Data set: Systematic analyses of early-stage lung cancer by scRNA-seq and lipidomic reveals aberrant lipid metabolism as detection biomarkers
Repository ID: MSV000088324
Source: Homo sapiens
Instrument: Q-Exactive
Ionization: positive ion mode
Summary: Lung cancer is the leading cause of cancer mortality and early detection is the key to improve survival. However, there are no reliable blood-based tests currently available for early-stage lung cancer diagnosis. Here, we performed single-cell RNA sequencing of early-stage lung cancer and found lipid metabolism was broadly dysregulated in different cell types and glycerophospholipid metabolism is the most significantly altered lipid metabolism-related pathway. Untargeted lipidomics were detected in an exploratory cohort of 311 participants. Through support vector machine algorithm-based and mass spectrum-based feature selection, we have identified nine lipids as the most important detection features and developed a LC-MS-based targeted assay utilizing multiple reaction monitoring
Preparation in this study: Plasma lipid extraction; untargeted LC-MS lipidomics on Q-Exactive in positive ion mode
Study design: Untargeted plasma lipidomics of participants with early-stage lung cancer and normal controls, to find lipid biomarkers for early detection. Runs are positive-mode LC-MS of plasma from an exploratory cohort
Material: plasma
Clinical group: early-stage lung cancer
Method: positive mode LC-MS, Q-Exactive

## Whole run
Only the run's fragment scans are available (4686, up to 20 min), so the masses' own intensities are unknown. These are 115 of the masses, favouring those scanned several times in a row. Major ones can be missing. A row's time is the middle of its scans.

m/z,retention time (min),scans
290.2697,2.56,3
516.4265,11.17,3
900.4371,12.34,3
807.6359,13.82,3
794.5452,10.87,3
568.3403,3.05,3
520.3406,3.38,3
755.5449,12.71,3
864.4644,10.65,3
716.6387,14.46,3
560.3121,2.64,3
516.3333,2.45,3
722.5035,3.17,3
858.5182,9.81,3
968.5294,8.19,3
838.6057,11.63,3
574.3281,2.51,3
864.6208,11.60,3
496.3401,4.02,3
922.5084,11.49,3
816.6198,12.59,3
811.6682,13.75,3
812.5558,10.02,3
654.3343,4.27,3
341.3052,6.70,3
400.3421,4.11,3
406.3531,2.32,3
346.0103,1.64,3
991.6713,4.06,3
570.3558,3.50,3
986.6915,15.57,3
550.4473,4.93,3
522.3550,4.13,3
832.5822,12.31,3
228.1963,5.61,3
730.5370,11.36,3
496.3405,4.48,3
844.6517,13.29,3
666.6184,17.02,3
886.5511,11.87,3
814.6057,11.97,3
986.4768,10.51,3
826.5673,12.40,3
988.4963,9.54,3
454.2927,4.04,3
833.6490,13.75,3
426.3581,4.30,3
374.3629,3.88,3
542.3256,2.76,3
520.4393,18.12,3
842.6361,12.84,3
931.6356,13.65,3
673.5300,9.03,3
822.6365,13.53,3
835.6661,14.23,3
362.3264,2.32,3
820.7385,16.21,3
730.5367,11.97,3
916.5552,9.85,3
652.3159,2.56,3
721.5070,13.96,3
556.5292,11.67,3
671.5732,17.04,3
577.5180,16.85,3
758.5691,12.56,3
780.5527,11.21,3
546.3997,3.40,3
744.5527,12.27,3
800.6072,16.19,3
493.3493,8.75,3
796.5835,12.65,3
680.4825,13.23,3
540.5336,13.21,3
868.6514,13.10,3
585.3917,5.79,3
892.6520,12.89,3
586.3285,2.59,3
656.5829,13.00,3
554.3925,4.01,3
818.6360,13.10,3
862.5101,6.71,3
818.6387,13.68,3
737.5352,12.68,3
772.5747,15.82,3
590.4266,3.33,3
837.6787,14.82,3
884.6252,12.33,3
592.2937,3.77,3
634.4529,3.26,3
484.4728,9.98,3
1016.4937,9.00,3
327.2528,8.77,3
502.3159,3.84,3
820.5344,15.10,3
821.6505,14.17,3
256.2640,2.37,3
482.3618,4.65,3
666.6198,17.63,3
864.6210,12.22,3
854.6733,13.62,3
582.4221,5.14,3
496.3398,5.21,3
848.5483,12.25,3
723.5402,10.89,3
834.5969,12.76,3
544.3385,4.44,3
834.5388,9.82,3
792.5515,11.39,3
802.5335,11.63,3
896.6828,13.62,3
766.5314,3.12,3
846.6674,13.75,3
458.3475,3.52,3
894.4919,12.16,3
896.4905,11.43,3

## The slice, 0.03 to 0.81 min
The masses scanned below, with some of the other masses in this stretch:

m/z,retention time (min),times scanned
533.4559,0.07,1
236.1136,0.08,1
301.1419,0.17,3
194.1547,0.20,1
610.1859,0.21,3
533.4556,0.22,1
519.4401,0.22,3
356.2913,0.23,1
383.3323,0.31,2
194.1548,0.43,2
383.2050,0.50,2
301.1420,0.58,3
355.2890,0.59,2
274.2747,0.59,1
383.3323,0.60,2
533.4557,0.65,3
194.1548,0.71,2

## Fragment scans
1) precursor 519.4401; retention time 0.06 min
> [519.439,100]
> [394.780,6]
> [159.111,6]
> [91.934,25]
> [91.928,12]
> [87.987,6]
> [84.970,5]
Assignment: Ion formula C31H60NaO4+; adduct and structure open. This ion alone may not settle the call.

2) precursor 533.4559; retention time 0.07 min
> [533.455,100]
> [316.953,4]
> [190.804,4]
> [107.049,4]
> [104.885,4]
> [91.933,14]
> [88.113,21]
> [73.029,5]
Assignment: Ion formula C32H62NaO4+; adduct and structure open. This ion alone may not settle the call.

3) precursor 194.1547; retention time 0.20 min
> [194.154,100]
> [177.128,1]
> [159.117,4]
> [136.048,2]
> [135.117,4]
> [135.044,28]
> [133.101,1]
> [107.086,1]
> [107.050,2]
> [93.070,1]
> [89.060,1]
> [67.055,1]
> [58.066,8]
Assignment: C12H20NO+; most likely C12H19NO as [M+H]+. No structure assigned.

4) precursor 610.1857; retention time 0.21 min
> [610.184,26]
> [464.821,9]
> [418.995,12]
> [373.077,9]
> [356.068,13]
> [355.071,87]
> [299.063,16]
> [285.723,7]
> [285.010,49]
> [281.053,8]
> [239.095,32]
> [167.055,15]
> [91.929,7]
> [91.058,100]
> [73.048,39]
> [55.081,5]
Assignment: Reads as siloxane background ion.

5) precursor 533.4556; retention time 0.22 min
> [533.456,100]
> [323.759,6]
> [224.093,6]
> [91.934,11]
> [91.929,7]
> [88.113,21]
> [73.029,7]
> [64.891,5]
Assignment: Ion formula C32H62NaO4+; adduct and structure open. This ion alone may not settle the call.

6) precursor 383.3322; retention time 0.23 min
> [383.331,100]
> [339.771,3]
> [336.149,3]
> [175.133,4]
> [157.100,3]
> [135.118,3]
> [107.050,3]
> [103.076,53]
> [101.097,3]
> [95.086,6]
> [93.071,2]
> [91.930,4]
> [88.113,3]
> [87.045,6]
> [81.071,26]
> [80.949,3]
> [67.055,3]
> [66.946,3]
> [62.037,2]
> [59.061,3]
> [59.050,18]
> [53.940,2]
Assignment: By mass alone: 135.118 C10H15+, 95.086 C7H11+, 88.113 C5H14N+, 87.045 C4H7O2+, 81.071 C6H9+, 59.061 C2H7N2+, 59.050 C3H7O+. Formula: undetermined. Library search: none.

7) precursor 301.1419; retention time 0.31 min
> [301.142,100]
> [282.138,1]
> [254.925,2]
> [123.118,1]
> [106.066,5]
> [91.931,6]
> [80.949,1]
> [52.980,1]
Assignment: By mass alone: 123.118 C9H15+, 106.066 C7H8N+. Formula: undetermined. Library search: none.

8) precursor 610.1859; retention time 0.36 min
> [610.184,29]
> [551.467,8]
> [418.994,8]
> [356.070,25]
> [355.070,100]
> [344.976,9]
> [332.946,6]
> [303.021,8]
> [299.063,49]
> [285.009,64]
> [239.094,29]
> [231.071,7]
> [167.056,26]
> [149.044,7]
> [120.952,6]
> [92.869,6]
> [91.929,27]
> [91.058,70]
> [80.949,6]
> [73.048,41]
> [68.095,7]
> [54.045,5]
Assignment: Reads as siloxane background ion.

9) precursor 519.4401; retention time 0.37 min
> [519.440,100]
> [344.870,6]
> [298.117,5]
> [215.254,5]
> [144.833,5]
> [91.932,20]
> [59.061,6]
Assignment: Best ion formula, uncertain: C31H60NaO4+. This ion alone may not settle the call.

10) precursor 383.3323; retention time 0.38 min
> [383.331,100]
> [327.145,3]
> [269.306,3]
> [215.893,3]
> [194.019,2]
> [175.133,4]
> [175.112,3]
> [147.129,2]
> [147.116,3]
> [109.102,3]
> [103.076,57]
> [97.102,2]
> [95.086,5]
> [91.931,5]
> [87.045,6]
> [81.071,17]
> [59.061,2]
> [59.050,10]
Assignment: Best ion formula, uncertain: C27H43O+. This spectrum alone may not be enough to confirm it.

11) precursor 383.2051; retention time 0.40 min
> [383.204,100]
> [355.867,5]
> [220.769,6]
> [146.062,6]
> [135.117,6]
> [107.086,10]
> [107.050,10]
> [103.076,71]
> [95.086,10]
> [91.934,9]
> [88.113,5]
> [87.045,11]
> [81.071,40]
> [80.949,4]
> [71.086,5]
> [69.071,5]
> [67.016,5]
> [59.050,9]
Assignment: By mass alone: 135.117 C10H15+, 107.086 C8H11+, 95.086 C7H11+, 88.113 C5H14N+, 87.045 C4H7O2+, 81.071 C6H9+, 71.086 C5H11+, 69.071 C5H9+, 59.050 C3H7O+. Formula: undetermined. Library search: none.

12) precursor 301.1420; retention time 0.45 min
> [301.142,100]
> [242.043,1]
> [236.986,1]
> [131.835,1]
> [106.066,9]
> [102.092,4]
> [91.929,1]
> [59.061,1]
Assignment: By mass alone: 106.066 C7H8N+, 59.061 C2H7N2+. Formula: undetermined. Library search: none.

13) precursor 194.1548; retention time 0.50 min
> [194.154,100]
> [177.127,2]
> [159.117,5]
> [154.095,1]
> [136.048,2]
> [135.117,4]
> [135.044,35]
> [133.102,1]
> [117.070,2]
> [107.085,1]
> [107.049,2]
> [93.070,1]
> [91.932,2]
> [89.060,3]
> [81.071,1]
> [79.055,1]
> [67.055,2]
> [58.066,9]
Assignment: C12H20NO+; most likely C12H19NO as [M+H]+. No structure assigned.

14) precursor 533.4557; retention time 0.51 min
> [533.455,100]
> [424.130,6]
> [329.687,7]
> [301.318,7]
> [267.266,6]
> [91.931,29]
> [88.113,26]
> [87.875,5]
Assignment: Ion formula C32H62NaO4+; adduct and structure open. This ion alone may not settle the call.

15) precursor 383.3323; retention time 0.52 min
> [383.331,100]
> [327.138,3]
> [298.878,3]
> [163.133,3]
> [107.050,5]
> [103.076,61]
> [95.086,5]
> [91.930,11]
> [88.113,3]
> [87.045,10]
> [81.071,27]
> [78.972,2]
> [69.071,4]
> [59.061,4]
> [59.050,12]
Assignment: Best ion formula, uncertain: C27H43O+. This spectrum alone may not be enough to confirm it.

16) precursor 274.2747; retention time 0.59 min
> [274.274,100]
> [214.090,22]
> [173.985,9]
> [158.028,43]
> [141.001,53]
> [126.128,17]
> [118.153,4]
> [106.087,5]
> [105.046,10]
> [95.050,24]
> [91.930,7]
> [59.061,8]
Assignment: Ion formula C16H36NO2+; adduct and structure open.

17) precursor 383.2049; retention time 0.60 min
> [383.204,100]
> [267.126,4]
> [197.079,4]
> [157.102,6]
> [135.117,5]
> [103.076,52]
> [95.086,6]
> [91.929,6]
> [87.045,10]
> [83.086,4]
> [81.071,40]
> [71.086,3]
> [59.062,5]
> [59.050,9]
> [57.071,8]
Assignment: Best ion formula, uncertain: C18H32NaO7+. This spectrum alone may not be enough to confirm it.
Assigned peaks: 57.071 C4H9+ | 59.050 C3H7O+ | 71.086 C5H11+ | 81.071 C6H9+ | 83.086 C6H11+ | 87.045 C4H7O2+ | 95.086 C7H11+ | 103.076 C5H11O2+ | 135.117 C10H15+ | 157.102 C12H13+ | 197.079 C8H14NaO4+ loss of C10H18O3 | 383.204 C18H32NaO7+ (precursor)
Possible structures for C18H32O7 [M+Na]+ (probability): 32% Tributyl citrate, CCCCOC(=O)CC(O)(CC(=O)OCCCC)C(=O)OCCCC | 5% tris(2-methylpropyl) 2-hydroxypropane-1,2,3-tricarboxylate, CC(C)COC(=O)CC(O)(CC(=O)OCC(C)C)C(=O)OCC(C)C | 5% dibutyl 2-(1-butylperoxyethenyl)-2-hydroxybutanedioate, C=C(OOCCCC)C(O)(CC(=O)OCCCC)C(=O)OCCCC | 58% other

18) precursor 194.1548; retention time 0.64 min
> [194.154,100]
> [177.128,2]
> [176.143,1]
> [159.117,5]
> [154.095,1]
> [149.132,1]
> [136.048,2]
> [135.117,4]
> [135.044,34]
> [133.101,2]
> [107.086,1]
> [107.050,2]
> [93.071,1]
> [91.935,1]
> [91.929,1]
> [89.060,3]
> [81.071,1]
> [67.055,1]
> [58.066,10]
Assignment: C12H20NO+; most likely C12H19NO as [M+H]+. No structure assigned.

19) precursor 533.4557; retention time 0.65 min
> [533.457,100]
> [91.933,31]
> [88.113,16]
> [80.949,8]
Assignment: Ion formula C32H62NaO4+; adduct and structure open. This ion alone may not settle the call.

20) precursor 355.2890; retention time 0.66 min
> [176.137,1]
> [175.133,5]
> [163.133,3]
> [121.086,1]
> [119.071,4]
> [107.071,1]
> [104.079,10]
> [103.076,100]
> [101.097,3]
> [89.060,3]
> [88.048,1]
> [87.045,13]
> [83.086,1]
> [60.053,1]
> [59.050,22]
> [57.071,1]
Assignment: C17H40NO6+; most likely C17H36O6 as [M+NH4]+. No structure assigned. The selected precursor is its M+1 isotope peak.

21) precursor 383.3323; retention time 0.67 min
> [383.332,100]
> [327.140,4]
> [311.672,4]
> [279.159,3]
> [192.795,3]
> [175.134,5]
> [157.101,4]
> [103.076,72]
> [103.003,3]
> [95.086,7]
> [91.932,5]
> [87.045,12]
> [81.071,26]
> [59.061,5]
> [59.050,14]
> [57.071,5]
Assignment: Best ion formula, uncertain: C27H43O+. This spectrum alone may not be enough to confirm it.

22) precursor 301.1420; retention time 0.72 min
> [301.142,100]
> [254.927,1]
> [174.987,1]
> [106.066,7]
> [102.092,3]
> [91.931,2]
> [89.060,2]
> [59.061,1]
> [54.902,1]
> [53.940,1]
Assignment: By mass alone: 106.066 C7H8N+, 89.060 C4H9O2+, 59.061 C2H7N2+. Often a marker: 89.060 (polyethylene glycol unit); isomers are possible. Formula: undetermined. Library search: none.

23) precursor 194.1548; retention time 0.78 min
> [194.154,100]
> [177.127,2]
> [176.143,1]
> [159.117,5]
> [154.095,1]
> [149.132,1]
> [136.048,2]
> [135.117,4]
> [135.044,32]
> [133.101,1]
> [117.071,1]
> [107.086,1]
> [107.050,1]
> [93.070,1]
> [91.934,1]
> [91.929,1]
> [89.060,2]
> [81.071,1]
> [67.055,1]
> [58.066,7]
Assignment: C12H20NO+; most likely C12H19NO as [M+H]+. No structure assigned.

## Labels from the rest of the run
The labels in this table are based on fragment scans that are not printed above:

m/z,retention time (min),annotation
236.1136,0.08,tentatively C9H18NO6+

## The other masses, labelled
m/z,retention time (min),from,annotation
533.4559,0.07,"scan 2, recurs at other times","probably C32H62NaO4+ (perhaps background, or a peak's tail)"
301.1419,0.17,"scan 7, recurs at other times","unlabelled (perhaps background, or a peak's tail)"
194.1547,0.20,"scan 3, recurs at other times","probably C12H19NO [M+H]+ (perhaps background, or a peak's tail)"
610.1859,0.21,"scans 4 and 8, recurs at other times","probably a siloxane background ion (perhaps background, or a peak's tail)"
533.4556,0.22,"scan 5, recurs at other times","probably C32H62NaO4+ (perhaps background, or a peak's tail)"
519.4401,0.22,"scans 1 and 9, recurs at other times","probably C31H60NaO4+ (perhaps background, or a peak's tail)"
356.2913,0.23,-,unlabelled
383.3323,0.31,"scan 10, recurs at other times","tentatively C27H43O+ (perhaps background, or a peak's tail)"
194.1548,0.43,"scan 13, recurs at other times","probably C12H19NO [M+H]+ (perhaps background, or a peak's tail)"
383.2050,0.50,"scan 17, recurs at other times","tentatively C18H32NaO7+ (perhaps background, or a peak's tail)"
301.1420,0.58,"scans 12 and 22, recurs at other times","unlabelled (perhaps background, or a peak's tail)"
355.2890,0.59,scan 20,perhaps an isotope peak of C17H40NO6+
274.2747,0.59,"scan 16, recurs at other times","probably C16H36NO2+ (perhaps background, or a peak's tail)"
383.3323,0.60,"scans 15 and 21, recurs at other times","tentatively C27H43O+ (perhaps background, or a peak's tail)"
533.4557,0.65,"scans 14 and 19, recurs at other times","probably C32H62NaO4+ (perhaps background, or a peak's tail)"
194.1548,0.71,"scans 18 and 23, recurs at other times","probably C12H19NO [M+H]+ (perhaps background, or a peak's tail)"